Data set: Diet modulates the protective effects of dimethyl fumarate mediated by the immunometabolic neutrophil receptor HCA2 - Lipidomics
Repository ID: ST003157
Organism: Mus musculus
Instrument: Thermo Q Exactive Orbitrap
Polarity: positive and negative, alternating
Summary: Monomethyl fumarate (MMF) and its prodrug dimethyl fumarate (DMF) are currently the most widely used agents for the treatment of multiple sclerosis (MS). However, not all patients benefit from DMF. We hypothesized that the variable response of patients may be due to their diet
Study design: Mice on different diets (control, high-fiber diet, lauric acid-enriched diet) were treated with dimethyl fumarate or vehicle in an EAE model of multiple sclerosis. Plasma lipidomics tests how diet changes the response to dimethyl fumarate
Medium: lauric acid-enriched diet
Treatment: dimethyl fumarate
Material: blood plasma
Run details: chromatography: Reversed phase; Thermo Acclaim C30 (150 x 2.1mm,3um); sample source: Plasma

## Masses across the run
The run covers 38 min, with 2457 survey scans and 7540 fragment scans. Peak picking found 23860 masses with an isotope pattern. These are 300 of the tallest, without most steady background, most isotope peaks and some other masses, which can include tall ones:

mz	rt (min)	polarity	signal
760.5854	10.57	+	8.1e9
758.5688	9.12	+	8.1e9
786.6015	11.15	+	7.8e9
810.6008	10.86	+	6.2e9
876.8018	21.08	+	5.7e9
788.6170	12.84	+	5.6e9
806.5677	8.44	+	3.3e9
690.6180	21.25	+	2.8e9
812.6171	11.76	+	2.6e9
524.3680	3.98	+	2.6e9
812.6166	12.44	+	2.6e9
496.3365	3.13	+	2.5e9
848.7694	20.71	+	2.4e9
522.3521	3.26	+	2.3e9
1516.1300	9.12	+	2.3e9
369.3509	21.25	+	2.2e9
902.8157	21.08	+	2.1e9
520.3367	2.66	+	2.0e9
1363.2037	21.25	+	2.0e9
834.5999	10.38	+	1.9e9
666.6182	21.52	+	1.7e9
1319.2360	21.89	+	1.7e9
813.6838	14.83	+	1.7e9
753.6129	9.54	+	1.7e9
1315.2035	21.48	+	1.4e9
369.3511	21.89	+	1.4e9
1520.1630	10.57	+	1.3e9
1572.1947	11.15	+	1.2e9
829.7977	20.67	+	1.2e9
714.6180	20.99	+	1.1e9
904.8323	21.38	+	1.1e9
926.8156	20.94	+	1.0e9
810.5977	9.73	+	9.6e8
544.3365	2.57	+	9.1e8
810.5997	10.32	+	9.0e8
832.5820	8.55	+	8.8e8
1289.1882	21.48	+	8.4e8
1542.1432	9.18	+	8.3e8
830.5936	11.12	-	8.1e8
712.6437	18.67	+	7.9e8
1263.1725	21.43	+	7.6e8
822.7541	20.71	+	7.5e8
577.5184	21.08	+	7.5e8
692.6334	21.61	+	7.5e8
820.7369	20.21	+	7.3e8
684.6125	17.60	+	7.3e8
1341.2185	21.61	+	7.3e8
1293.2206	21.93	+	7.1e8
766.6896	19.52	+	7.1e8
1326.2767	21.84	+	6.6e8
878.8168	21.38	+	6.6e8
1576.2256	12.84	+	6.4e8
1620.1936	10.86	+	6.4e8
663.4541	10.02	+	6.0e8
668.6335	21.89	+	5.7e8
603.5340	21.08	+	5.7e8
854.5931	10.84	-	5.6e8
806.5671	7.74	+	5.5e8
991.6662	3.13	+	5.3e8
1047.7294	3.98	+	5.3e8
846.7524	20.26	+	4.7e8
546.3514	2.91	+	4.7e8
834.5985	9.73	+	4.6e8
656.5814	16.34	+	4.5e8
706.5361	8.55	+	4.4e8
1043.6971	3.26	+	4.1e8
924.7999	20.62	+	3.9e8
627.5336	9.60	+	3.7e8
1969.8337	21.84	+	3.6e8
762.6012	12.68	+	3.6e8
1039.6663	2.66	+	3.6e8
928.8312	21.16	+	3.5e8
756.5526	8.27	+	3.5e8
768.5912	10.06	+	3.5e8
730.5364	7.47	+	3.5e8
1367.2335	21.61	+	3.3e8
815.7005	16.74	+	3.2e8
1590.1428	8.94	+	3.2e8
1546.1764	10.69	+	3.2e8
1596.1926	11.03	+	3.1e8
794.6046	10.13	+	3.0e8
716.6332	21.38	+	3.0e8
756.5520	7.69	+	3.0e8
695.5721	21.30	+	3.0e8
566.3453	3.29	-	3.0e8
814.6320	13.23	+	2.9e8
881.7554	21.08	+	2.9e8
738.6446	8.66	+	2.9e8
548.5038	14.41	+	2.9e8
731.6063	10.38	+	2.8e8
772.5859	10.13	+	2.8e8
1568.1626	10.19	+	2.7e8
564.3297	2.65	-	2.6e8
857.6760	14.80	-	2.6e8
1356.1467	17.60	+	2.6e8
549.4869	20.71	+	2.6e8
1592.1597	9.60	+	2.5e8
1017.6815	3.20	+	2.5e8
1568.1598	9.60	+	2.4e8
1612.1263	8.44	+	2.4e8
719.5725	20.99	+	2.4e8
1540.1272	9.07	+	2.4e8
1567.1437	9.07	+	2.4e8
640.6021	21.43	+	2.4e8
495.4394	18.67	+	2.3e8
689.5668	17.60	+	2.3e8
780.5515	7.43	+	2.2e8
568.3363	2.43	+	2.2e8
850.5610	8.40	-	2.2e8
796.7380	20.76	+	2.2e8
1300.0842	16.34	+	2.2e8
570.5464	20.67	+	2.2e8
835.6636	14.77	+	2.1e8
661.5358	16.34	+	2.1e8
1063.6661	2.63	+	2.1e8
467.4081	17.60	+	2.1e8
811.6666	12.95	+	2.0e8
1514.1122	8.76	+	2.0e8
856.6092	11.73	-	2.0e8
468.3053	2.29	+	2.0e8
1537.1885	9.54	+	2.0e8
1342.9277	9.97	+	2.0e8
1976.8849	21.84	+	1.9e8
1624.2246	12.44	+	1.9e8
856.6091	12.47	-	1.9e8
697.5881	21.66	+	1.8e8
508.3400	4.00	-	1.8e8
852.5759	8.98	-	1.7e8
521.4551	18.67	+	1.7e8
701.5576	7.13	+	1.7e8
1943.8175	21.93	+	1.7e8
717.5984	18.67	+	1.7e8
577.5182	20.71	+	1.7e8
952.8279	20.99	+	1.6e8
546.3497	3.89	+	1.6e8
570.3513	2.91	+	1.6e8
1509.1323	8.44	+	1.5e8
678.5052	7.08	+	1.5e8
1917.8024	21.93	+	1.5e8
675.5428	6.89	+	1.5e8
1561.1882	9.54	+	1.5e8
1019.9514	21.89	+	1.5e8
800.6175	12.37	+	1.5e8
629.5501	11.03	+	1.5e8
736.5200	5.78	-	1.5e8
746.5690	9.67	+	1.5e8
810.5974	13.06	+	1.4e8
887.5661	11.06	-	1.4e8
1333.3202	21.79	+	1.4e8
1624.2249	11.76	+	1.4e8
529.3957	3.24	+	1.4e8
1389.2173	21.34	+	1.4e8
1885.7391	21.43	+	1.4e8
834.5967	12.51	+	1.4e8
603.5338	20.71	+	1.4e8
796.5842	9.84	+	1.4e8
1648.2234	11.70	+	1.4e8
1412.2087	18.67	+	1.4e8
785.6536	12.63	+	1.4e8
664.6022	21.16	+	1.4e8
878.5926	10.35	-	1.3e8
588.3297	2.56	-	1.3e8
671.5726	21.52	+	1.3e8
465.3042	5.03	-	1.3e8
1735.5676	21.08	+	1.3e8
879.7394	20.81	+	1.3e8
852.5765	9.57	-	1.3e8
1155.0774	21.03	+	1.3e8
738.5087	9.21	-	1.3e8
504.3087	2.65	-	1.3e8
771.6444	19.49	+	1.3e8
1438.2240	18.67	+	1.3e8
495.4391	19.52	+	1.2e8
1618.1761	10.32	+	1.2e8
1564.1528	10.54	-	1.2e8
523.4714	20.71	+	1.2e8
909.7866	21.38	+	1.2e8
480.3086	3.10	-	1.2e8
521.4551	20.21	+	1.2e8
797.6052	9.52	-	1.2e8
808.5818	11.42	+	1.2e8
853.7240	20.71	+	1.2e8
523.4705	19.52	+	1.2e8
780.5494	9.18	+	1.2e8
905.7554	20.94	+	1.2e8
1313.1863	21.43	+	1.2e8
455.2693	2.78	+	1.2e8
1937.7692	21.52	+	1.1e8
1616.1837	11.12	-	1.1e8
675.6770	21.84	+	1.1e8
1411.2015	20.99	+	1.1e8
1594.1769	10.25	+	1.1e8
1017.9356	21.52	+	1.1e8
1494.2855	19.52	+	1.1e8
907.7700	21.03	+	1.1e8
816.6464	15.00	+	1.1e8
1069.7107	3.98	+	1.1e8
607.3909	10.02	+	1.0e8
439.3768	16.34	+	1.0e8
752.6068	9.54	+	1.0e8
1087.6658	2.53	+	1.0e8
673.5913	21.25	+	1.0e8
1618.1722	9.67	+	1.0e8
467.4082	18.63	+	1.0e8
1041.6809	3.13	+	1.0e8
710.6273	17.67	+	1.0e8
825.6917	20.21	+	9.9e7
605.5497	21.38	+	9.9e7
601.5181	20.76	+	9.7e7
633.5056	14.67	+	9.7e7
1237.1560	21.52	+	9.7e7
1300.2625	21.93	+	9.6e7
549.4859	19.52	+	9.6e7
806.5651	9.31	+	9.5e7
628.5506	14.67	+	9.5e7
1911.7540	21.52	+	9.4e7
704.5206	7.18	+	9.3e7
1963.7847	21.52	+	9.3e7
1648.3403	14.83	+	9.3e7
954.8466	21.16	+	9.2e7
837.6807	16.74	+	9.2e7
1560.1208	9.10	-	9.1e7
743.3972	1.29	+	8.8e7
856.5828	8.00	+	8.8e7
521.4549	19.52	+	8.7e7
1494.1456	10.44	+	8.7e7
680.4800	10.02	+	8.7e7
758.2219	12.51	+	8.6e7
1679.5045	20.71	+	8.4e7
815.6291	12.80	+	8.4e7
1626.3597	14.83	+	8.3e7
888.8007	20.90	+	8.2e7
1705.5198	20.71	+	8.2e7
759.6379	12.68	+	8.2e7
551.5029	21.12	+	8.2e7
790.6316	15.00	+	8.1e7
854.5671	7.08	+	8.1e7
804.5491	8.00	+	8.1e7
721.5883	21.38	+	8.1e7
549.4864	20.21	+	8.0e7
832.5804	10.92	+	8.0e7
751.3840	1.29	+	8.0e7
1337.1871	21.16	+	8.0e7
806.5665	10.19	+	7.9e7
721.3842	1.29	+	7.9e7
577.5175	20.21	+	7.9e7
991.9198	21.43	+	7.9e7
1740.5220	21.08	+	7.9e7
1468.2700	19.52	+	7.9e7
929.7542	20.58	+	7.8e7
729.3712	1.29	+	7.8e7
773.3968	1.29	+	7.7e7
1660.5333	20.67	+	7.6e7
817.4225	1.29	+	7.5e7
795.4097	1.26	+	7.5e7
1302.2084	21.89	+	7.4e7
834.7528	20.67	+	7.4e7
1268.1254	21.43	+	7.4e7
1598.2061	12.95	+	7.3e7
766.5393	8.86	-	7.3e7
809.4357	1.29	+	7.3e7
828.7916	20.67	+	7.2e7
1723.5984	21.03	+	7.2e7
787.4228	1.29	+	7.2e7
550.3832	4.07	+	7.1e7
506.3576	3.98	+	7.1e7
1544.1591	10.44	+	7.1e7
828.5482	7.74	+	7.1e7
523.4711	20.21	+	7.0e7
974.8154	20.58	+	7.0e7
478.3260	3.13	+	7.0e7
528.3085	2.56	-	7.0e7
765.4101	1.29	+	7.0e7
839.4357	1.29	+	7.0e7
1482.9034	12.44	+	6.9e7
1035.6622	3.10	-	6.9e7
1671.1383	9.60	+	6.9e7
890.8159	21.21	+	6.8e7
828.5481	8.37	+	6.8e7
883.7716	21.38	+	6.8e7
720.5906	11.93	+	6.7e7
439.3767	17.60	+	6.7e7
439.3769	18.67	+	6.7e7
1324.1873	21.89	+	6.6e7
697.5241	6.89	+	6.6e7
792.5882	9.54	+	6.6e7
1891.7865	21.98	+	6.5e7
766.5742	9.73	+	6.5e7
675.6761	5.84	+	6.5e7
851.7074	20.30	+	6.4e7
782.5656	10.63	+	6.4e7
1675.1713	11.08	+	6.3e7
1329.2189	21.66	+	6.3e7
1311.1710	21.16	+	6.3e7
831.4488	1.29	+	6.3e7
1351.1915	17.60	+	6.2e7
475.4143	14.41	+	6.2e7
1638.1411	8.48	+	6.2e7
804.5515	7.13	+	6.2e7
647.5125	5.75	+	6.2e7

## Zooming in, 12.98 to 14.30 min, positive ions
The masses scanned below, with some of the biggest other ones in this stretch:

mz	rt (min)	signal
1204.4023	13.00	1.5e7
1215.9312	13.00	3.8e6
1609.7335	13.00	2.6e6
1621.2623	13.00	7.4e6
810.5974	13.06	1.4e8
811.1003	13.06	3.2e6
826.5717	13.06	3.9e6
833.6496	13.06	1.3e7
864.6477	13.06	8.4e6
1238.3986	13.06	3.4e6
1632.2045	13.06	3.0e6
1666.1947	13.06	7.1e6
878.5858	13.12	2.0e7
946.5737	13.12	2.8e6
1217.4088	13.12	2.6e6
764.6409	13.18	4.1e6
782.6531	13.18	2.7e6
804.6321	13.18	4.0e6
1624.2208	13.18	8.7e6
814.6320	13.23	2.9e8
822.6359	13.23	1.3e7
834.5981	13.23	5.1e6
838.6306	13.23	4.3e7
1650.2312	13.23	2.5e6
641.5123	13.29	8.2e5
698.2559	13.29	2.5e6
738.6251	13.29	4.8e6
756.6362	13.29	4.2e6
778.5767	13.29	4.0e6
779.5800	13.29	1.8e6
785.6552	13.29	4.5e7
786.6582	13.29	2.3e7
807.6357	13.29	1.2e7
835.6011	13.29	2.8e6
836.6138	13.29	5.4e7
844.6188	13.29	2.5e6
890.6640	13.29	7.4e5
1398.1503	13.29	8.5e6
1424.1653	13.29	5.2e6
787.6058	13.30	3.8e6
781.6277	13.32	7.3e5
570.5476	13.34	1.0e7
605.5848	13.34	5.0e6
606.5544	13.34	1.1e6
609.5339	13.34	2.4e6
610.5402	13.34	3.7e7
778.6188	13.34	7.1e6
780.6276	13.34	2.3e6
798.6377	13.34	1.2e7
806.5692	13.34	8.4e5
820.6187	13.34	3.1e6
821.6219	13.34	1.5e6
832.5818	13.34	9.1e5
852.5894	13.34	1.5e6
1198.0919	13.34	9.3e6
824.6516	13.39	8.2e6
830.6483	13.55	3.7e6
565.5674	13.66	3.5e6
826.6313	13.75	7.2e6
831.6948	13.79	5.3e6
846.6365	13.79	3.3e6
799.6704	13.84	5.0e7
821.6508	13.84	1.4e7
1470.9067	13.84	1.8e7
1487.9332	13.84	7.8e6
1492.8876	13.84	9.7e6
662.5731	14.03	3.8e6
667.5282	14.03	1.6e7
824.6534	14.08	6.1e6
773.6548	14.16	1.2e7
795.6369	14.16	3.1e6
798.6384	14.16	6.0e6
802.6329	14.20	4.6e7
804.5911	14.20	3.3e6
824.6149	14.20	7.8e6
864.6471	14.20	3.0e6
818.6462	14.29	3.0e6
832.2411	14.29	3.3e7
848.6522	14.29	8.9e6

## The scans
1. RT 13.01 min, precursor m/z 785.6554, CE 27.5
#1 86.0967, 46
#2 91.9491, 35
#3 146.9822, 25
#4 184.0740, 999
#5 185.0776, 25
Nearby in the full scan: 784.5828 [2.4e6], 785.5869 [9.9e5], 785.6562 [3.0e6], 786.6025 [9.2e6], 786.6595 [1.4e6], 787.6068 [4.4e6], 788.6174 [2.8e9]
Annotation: [M+H]+ of SM 40:2;O2, C45H89N2O6P. (p = 0.92).
Peak assignments:
86.0967 = C5H12N+
184.0740 = C5H15NO4P+

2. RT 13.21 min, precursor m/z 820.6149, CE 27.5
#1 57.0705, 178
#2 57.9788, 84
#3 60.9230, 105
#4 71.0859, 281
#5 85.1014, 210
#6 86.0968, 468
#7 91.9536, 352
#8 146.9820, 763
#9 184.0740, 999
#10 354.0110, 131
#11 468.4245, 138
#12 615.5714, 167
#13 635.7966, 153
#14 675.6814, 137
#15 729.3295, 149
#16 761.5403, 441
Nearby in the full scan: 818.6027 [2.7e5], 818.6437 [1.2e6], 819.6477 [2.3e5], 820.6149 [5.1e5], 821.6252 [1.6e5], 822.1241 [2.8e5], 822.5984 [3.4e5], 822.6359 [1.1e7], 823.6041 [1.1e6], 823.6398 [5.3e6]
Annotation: Ion formula probably C46H88NNaO7P+. (p = 0.66). Likely class: Glycerophospholipids.
Peak assignments:
57.0705 = C4H9+
71.0859 = C5H11+
85.1014 = C6H13+
86.0968 = C5H12N+
146.9820 = C2H5NaO4P+
468.4245 = C32H54NO+

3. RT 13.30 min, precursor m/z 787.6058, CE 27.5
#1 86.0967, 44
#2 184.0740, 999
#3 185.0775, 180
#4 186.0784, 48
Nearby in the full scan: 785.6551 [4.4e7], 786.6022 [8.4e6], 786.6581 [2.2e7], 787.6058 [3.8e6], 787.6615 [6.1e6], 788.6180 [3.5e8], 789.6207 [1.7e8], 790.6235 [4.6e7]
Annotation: Ion formula C44H85NO8P+; adduct and structure open. (p = 0.94) Likely class: Glycerophospholipids. The selected precursor is its M+1 isotope peak. The spectrum may be mixed.

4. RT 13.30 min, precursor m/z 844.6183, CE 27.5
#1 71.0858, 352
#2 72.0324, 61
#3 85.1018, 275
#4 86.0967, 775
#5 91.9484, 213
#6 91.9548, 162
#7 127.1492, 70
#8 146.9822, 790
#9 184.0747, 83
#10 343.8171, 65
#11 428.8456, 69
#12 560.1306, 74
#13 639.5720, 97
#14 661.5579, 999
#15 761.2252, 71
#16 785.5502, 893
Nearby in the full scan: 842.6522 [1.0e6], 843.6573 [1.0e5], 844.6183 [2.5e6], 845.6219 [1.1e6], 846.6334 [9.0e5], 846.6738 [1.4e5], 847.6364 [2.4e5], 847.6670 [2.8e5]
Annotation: Likely formula C48H88NO7P ([M+Na]+, ion C48H88NNaO7P+). (p = 0.81).
Peak assignments:
71.0858 = C5H11+
85.1018 = C6H13+
86.0967 = C5H12N+
127.1492 = C9H19+
146.9822 = C2H5NaO4P+
785.5502 = C45H79NaO7P+ (loss of C3H9N)

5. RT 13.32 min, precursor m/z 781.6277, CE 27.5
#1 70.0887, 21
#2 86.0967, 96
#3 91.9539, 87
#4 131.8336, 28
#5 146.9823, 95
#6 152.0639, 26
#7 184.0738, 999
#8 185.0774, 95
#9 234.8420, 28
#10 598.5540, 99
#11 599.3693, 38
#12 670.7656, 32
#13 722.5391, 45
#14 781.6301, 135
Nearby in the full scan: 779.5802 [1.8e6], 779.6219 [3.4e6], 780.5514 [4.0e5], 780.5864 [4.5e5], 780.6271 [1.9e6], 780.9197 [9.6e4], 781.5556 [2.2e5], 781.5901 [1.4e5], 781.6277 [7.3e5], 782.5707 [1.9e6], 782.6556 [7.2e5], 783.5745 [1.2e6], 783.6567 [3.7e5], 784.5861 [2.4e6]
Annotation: Ion formula C43H87N2NaO6P+; adduct and structure open. (p = 0.96). Likely class: Sphingolipids.
Peak assignments:
86.0967 = C5H12N+
146.9823 = C2H5NaO4P+
781.6301 = C43H87N2NaO6P+ precursor

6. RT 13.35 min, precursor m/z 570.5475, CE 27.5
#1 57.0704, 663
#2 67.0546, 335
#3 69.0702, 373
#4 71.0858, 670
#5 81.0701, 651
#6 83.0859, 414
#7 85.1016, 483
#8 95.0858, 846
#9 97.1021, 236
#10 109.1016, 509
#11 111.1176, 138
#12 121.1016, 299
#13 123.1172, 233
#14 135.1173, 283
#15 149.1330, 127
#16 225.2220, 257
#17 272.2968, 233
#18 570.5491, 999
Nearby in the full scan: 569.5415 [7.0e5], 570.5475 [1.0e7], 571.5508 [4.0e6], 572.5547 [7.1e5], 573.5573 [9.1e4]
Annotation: Candidate ion formulas, none certain: C35H72NO4+, score 0.63. Under C35H72NO4+: fragments: 272.2968 C17H38NO+, 225.2220 C15H29O+, 149.1330 C11H17+, 135.1173 C10H15+, 123.1172 C9H15+, 121.1016 C9H13+, 111.1176 C8H15+, 109.1016 C8H13+, 97.1021 C7H13+, 95.0858 C7H11+, 85.1016 C6H13+, 83.0859 C6H11+, 81.0701 C6H9+, 71.0858 C5H11+, 69.0702 C5H9+, 67.0546 C5H7+, 57.0704 C4H9+.

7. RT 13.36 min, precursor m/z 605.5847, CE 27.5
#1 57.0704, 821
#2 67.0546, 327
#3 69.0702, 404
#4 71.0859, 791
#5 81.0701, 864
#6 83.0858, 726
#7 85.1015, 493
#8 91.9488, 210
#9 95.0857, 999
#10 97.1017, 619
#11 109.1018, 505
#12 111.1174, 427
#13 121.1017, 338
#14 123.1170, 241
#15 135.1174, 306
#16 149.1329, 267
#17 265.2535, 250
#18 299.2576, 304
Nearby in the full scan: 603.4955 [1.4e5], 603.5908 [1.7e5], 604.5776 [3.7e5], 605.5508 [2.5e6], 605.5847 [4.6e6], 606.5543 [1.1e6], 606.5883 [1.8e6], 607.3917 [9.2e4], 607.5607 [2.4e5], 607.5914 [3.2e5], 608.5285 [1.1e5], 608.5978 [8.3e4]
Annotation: Candidate ion formulas, none certain: C40H77O3+, score 0.60. Under C40H77O3+: peaks explained: 299.2576 C18H35O3+, 265.2535 C18H33O+, 149.1329 C11H17+, 135.1174 C10H15+, 123.1170 C9H15+, 121.1017 C9H13+, 111.1174 C8H15+, 109.1018 C8H13+, 97.1017 C7H13+, 95.0857 C7H11+, 85.1015 C6H13+, 83.0858 C6H11+, 81.0701 C6H9+, 71.0859 C5H11+, 69.0702 C5H9+, 67.0546 C5H7+, 57.0704 C4H9+.

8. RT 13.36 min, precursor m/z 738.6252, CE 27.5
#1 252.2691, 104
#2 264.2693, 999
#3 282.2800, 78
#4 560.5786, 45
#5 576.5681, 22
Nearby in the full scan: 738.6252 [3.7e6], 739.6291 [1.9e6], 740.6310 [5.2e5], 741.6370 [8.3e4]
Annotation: Probably HexCer 38:1;O2, C44H85NO8, as [M+H-H2O]+. (p = 0.82).
Peak assignments:
252.2691 = C17H34N+
264.2693 = C18H34N+
282.2800 = C18H36NO+
560.5786 = C38H74NO+ (loss of C6H10O6)

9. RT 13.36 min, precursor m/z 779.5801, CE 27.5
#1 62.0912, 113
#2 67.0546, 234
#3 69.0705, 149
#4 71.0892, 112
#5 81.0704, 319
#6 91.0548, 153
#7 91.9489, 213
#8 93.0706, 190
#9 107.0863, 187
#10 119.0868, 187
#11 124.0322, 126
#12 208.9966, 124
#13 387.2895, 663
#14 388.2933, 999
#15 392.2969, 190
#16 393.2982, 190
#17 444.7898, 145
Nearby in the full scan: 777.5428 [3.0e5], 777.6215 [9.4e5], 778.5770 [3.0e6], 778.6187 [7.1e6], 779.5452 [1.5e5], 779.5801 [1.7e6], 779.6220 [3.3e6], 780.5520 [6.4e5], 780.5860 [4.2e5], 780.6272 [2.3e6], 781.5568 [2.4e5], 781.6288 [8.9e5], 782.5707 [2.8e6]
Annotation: Ion formula probably C45H81NO7P+. (p = 0.77) Likely class: Glycerophospholipids. The selected precursor is its M+1 isotope peak. The spectrum may be mixed.

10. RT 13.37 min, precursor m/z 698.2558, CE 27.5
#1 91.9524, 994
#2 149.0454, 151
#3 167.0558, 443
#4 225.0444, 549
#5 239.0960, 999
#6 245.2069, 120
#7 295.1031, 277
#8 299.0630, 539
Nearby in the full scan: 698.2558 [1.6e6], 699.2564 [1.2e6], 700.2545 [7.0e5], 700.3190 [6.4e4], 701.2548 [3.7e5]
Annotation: Likely siloxane background ion. (p = 0.95)

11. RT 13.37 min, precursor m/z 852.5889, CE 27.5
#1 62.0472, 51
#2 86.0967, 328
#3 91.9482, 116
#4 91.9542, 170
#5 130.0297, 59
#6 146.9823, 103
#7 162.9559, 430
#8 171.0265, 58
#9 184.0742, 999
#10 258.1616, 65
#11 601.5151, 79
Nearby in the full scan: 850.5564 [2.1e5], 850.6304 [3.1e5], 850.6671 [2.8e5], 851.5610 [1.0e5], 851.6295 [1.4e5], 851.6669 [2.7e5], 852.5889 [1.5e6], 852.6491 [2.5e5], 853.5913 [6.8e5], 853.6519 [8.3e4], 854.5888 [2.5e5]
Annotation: Probably PC 38:2, C46H88NO8P, as [M+K]+. This ion alone may not settle the call. (p = 0.82).
Peak assignments:
86.0967 = C5H12N+
162.9559 = C2H5KO4P+

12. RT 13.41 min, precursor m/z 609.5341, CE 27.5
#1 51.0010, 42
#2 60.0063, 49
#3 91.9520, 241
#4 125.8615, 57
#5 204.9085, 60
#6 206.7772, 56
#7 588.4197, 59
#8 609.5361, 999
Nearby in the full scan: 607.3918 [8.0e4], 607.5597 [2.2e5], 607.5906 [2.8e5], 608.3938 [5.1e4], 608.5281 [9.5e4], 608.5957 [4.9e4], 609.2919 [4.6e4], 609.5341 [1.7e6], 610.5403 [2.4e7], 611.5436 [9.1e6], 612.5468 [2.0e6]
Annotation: Likely inorganic or metal-containing ion. (p = 0.65)

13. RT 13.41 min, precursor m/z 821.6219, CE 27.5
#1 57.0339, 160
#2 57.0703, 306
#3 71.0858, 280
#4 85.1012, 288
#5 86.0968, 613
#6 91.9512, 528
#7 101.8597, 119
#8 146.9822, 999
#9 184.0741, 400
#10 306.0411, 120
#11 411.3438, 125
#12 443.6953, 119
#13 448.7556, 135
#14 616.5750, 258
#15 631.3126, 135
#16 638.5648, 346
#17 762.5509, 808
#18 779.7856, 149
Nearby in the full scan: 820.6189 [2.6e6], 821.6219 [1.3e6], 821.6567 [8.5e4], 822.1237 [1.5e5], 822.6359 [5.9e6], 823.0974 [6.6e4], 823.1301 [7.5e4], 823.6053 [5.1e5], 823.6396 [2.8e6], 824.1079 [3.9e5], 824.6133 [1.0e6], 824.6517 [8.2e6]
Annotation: Ion formula probably C48H87NO7P+. The selected precursor is its M+1 isotope peak. (p = 0.71)

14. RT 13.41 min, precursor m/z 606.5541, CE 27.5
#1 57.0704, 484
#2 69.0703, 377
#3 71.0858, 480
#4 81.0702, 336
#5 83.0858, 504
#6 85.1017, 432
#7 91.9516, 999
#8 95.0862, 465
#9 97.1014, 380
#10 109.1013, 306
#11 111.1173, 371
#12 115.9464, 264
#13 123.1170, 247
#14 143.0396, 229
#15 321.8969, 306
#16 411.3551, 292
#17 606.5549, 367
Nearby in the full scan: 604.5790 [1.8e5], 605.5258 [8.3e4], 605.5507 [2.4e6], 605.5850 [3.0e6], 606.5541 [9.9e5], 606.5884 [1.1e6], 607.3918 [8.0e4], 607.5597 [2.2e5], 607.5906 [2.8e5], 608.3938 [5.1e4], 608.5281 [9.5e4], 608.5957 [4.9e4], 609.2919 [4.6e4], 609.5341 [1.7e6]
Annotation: Ion formula probably C39H73O4+. The selected precursor is its M+1 isotope peak. (p = 0.83) The spectrum may be mixed.

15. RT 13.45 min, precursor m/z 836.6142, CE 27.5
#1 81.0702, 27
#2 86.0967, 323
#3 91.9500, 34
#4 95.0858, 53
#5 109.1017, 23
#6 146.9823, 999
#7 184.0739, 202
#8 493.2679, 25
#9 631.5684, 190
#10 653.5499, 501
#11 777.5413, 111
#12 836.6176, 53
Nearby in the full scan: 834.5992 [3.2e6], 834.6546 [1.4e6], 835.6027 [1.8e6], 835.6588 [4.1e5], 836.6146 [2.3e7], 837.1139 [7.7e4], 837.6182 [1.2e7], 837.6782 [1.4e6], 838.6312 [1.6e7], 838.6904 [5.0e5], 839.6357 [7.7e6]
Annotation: Comes out with scan 11, and the two masses fit one molecule, C46H88NO8P, as [M+K]+ there and [M+Na]+ here. That would make the ion C46H88NNaO8P+.
Peak assignments:
86.0967 = C5H12N+
95.0858 = C7H11+
146.9823 = C2H5NaO4P+
777.5413 = C43H79NaO8P+ (loss of C3H9N)
836.6176 = C46H88NNaO8P+ precursor

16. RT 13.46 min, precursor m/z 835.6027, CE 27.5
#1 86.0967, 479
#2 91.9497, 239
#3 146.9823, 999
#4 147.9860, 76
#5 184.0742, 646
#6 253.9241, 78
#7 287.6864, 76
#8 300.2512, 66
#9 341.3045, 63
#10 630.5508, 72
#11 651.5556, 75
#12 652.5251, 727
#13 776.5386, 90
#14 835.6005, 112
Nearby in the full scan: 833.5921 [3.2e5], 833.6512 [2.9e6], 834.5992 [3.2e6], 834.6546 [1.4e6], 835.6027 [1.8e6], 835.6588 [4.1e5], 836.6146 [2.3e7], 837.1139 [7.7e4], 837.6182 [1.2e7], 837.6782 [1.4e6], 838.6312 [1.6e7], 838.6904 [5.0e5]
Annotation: Ion formula probably C48H85NO8P+. The selected precursor is its M+1 isotope peak. (p = 0.73)

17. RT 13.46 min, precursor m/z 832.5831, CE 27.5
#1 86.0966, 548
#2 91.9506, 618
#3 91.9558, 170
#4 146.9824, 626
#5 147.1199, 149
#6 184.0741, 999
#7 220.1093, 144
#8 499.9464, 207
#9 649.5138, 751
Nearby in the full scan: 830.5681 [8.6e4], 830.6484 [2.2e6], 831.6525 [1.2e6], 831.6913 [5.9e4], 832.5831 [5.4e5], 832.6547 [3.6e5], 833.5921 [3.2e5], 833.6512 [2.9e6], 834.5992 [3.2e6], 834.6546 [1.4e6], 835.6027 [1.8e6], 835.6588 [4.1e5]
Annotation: Ion formula C46H84NNaO8P+; adduct and structure open. (p = 0.95). Likely class: Glycerophospholipids. This scan alone may not settle the call.
Peak assignments:
86.0966 = C5H12N+
146.9824 = C2H5NaO4P+

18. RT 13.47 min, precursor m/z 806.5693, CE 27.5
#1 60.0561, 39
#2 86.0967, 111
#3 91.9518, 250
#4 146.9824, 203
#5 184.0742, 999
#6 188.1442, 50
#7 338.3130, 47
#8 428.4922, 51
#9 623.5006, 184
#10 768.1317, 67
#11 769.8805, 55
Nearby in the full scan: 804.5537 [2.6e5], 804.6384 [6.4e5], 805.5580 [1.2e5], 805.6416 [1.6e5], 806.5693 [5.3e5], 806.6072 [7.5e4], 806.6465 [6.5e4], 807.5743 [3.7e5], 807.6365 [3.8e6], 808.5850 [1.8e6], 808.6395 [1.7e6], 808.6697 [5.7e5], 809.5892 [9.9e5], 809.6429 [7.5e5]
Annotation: Probably PC 38:6, C46H80NO8P, as [M+H]+. (p = 0.80).
Peak assignments:
86.0967 = C5H12N+
184.0742 = C5H15NO4P+
188.1442 = C13H18N+

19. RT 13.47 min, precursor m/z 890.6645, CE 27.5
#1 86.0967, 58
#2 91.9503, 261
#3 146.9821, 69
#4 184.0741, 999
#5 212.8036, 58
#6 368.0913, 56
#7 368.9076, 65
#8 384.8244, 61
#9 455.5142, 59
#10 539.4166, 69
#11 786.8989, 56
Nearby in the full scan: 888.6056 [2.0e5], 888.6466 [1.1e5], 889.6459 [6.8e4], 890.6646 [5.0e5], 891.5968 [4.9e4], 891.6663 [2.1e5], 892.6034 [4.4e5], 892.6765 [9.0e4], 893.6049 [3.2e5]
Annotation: Probably PC 44:6, C52H92NO8P, as [M+H]+. This scan alone may not settle the call. (p = 0.75).
Peak assignments:
86.0967 = C5H12N+
184.0741 = C5H15NO4P+

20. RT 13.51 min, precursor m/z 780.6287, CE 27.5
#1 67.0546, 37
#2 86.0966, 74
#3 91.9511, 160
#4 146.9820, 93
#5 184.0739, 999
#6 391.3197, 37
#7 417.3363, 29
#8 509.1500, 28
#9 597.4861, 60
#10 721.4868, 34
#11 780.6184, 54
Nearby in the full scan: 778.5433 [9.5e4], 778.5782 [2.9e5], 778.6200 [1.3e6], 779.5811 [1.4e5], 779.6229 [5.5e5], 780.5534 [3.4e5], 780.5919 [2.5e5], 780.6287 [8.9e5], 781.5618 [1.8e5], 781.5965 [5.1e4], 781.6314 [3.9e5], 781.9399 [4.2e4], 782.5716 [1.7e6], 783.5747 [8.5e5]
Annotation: A weak lead: PC O-38:3, C46H88NO7P, [M+H-H2O]+. This ion alone may not settle the call. (p = 0.54).
Peak assignments:
86.0966 = C5H12N+
184.0739 = C5H15NO4P+

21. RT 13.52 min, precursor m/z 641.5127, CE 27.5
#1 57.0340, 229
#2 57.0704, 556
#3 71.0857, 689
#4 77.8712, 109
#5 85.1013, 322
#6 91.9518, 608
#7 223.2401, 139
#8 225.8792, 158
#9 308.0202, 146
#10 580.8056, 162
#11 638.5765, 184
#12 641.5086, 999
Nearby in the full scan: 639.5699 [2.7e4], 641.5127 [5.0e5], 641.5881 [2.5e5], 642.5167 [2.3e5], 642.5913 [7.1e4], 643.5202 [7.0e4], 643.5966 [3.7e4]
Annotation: Fragments with one fitting formula: 85.1013 C6H13+, 71.0857 C5H11+, 57.0704 C4H9+, 57.0340 C3H5O+.

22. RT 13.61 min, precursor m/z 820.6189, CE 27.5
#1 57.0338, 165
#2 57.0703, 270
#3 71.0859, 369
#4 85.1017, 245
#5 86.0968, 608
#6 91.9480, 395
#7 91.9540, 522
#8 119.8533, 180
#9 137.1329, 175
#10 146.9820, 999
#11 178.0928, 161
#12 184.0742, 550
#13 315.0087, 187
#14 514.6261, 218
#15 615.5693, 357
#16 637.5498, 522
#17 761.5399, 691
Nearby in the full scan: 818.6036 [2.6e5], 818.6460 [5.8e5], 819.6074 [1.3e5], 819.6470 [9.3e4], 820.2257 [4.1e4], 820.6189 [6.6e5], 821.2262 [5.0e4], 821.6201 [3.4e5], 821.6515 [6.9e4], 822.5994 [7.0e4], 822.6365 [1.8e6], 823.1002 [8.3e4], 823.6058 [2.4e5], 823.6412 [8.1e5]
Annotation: A weak lead: PC O-38:3, C46H88NO7P, [M+Na]+. (p = 0.56).
Peak assignments:
57.0338 = C3H5O+
57.0703 = C4H9+
71.0859 = C5H11+
85.1017 = C6H13+
86.0968 = C5H12N+
137.1329 = C10H17+
146.9820 = C2H5NaO4P+

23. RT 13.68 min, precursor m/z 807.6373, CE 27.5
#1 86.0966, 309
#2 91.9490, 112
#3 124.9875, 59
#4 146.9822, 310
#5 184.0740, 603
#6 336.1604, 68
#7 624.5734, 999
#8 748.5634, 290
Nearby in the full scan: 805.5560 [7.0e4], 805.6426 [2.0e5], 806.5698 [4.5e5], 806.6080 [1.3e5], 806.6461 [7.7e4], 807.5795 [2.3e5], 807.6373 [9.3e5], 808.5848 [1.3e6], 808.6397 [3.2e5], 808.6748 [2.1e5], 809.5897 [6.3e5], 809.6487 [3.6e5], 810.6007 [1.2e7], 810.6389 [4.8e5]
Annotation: This mass peaks at the same time as that of scan 1, and the two masses fit one molecule, C45H89N2O6P, as [M+H]+ there and [M+Na]+ here. A weak lead: SM 40:2;O2, C45H89N2O6P, [M+Na]+. (p = 0.51).
Peak assignments:
86.0966 = C5H12N+
146.9822 = C2H5NaO4P+
748.5634 = C42H80NNaO6P+ (loss of C3H9N)

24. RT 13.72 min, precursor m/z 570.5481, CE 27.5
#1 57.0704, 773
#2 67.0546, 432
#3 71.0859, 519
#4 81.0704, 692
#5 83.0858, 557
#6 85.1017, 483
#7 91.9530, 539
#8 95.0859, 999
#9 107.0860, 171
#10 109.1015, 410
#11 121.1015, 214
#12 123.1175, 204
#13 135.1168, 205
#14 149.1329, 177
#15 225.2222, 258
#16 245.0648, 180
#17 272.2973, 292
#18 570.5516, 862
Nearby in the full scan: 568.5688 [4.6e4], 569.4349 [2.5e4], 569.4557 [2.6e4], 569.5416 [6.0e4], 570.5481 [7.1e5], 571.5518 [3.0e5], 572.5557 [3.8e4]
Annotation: Fragments with one fitting formula: 149.1329 C11H17+, 123.1175 C9H15+, 121.1015 C9H13+, 109.1015 C8H13+, 107.0860 C8H11+, 95.0859 C7H11+, 85.1017 C6H13+, 83.0858 C6H11+, 81.0704 C6H9+, 71.0859 C5H11+, 67.0546 C5H7+, 57.0704 C4H9+. Candidate ion formulas, none certain: C35H72NO4+, score 0.30.

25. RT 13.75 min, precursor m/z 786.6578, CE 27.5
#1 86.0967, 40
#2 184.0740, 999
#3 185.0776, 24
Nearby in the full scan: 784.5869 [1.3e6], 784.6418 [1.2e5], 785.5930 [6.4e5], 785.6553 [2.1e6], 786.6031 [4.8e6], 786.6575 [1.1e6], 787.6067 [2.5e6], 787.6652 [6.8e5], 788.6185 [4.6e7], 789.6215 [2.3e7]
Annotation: Probably SM 40:2;O2, C45H89N2O6P, as [M+H]+. The selected precursor is its M+1 isotope peak. (p = 0.85) The spectrum may be mixed.

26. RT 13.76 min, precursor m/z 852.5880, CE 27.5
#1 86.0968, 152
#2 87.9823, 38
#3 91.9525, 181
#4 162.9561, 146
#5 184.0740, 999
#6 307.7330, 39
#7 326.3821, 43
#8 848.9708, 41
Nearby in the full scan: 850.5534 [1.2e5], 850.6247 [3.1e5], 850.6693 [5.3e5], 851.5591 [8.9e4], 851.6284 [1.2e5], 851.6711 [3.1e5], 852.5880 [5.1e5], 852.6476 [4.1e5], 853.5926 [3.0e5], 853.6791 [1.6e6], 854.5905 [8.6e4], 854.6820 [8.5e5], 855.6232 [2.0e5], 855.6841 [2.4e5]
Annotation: Probably PC 38:2, C46H88NO8P, as [M+K]+. This ion alone may not settle the call. (p = 0.84).
Peak assignments:
86.0968 = C5H12N+
162.9561 = C2H5KO4P+
326.3821 = C22H48N+

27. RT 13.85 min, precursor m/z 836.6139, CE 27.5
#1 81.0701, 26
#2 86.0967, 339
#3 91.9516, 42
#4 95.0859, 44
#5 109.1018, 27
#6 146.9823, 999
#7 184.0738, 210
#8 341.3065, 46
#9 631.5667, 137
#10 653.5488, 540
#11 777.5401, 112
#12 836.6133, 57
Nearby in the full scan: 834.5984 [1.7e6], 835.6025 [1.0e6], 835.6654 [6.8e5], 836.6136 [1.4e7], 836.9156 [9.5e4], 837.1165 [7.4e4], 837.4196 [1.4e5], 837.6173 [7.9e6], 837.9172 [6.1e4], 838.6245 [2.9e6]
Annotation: This mass peaks at the same time as that of scan 11, and together they fit one molecule, C46H88NO8P, as [M+K]+ there and [M+Na]+ here. So this ion is probably C46H88NNaO8P+.
Peak assignments:
86.0967 = C5H12N+
95.0859 = C7H11+
146.9823 = C2H5NaO4P+
341.3065 = C21H41O3+
777.5401 = C43H79NaO8P+ (loss of C3H9N)
836.6133 = C46H88NNaO8P+ precursor

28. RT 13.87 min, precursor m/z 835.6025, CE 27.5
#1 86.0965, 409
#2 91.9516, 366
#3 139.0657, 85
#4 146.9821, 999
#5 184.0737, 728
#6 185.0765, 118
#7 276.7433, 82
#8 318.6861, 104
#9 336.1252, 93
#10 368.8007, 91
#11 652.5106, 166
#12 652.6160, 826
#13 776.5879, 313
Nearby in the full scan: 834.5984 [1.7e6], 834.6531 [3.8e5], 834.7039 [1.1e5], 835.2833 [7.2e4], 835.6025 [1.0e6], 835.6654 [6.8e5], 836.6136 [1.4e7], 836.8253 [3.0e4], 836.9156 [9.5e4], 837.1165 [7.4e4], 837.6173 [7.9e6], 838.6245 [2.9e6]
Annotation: Ion formula probably C48H85NO8P+. The selected precursor is its M+1 isotope peak.

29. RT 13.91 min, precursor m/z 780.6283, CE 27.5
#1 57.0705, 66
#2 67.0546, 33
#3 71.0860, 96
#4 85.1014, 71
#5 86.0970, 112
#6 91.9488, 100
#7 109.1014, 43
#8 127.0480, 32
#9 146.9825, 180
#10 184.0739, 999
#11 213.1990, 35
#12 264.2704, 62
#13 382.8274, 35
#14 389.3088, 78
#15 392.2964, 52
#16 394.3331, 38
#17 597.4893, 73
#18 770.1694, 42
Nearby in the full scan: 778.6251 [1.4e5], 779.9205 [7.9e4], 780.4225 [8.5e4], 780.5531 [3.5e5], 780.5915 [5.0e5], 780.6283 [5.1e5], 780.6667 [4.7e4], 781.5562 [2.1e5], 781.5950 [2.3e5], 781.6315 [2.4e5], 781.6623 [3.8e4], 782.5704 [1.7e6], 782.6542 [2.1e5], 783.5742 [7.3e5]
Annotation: Fragments with one fitting formula: 86.0970 C5H12N+, 85.1014 C6H13+, 71.0860 C5H11+, 57.0705 C4H9+. The spectrum may be mixed.

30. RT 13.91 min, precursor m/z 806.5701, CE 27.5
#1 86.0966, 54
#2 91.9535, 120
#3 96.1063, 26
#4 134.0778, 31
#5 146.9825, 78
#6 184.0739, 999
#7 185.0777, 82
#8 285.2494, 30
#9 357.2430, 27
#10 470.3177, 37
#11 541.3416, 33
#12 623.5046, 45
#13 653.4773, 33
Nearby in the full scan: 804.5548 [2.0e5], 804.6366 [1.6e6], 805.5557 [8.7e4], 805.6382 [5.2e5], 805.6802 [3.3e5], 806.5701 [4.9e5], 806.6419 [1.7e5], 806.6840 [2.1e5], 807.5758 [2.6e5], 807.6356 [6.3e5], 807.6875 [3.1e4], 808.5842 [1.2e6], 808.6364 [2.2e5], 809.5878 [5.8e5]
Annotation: Probably PC 38:6, C46H80NO8P, as [M+H]+. This scan alone may not settle the call. (p = 0.81).
Peak assignments:
86.0966 = C5H12N+
184.0739 = C5H15NO4P+

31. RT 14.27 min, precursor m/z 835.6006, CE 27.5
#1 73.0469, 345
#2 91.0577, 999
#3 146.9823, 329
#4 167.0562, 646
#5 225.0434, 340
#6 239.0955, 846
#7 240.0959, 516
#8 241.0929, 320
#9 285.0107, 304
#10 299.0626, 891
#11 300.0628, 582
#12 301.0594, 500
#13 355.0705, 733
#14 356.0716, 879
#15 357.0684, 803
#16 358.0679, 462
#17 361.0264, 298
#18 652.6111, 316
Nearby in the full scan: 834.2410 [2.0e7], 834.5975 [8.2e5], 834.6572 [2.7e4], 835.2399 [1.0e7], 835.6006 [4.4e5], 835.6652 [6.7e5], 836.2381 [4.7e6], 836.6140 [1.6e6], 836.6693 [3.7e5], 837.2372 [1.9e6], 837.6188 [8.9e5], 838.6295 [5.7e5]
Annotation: Ion formula probably C48H85NO8P+. The selected precursor is its M+1 isotope peak. The spectrum may be mixed.

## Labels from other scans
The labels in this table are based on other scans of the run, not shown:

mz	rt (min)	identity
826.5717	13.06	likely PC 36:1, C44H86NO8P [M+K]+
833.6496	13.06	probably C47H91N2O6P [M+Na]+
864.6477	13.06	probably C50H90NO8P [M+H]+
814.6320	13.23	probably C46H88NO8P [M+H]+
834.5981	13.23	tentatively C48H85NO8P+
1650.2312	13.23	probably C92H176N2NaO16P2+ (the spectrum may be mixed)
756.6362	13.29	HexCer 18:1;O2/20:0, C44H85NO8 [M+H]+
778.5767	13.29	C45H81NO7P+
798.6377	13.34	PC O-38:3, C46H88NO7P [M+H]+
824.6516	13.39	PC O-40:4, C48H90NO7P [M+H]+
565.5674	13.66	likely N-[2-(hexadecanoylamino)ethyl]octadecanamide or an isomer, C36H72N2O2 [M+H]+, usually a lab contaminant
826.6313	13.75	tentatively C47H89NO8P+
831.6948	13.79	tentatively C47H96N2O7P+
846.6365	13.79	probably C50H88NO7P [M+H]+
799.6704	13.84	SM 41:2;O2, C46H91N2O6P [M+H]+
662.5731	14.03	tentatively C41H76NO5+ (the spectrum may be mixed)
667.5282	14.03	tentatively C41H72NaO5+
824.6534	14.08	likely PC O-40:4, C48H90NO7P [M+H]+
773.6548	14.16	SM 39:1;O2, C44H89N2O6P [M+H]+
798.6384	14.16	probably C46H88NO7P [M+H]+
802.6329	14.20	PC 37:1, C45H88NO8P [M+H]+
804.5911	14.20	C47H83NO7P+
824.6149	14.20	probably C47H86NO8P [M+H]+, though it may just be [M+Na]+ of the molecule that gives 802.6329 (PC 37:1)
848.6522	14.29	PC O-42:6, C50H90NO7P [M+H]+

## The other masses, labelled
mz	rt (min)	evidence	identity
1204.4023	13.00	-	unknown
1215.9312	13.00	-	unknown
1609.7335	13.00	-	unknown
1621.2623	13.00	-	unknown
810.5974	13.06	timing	probably [M+Na]+ of the molecule that gives 826.5717 (likely PC 36:1)
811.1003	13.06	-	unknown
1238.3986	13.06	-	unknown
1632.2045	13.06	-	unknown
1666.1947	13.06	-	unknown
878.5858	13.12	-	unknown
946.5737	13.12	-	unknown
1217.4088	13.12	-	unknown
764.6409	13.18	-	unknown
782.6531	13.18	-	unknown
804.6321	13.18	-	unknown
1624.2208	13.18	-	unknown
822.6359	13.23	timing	probably [M+H]+ of the molecule that gives 844.6188 (C48H88NO7P)
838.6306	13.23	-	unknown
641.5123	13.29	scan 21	unknown
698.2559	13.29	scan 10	probably a siloxane background ion
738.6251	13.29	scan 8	likely HexCer 38:1;O2, C44H85NO8 [M+H-H2O]+
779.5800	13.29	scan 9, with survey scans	probably an isotope peak of 778.5767
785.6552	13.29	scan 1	SM 40:2;O2, C45H89N2O6P [M+H]+
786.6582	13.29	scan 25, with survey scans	probably an isotope peak of 785.6552
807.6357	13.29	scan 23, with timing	probably [M+Na]+ of the molecule that gives 785.6552 (SM 40:2;O2)
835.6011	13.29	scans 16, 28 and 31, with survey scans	probably an isotope peak of 834.5981
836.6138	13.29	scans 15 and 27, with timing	probably [M+Na]+ of the molecule that gives 852.5894 (likely PC 38:2)
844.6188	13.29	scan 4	probably C48H88NO7P [M+Na]+
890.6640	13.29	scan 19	likely PC 44:6, C52H92NO8P [M+H]+
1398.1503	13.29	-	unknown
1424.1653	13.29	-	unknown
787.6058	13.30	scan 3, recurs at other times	perhaps an isotope peak of C44H85NO8P+ (perhaps background, or a peak's tail)
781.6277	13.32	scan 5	C43H87N2NaO6P+
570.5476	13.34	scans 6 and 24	unknown
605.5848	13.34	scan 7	unknown
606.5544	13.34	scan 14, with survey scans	probably an isotope peak of 605.5510
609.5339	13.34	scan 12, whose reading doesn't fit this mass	unknown
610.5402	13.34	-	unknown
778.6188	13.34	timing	probably [M+Na]+ of the molecule that gives 756.6362 (HexCer 18:1;O2/20:0)
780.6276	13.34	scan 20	tentatively PC O-38:3, C46H88NO7P [M+H-H2O]+
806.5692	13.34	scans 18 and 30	likely PC 38:6, C46H80NO8P [M+H]+
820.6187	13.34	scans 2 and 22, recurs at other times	tentatively PC O-38:3, C46H88NO7P [M+Na]+ (perhaps background, or a peak's tail)
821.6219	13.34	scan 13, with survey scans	probably an isotope peak of 820.6187
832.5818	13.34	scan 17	probably C46H84NNaO8P+
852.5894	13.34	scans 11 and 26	likely PC 38:2, C46H88NO8P [M+K]+
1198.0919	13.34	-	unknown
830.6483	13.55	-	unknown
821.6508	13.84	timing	probably [M+Na]+ of the molecule that gives 799.6704 (SM 41:2;O2)
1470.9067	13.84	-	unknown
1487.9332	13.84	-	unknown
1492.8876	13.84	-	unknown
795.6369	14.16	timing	probably [M+Na]+ of the molecule that gives 773.6548 (SM 39:1;O2)
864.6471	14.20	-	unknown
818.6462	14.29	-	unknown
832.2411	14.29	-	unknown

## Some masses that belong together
- At 13.06 min, 2 masses probably come from one molecule, likely PC 36:1 (C44H86NO8P): 826.5717 [M+K]+ and 810.5974 [M+Na]+.
- At 13.29 min, 2 masses probably come from one molecule, SM 40:2;O2 (C45H89N2O6P): 785.6552 [M+H]+ and 807.6357 [M+Na]+.
- At 13.29 min, 2 masses probably come from one molecule, HexCer 18:1;O2/20:0 (C44H85NO8): 756.6362 [M+H]+ and 778.6188 [M+Na]+.
- At 13.29 min, 2 masses probably come from one molecule, C48H88NO7P: 844.6188 [M+Na]+ and 822.6359 [M+H]+.
- At 13.34 min, 2 masses probably come from one molecule, likely PC 38:2 (C46H88NO8P): 852.5894 [M+K]+ and 836.6138 [M+Na]+.
- At 13.84 min, 2 masses probably come from one molecule, SM 41:2;O2 (C46H91N2O6P): 799.6704 [M+H]+ and 821.6508 [M+Na]+.
- At 14.16 min, 2 masses probably come from one molecule, SM 39:1;O2 (C44H89N2O6P): 773.6548 [M+H]+ and 795.6369 [M+Na]+.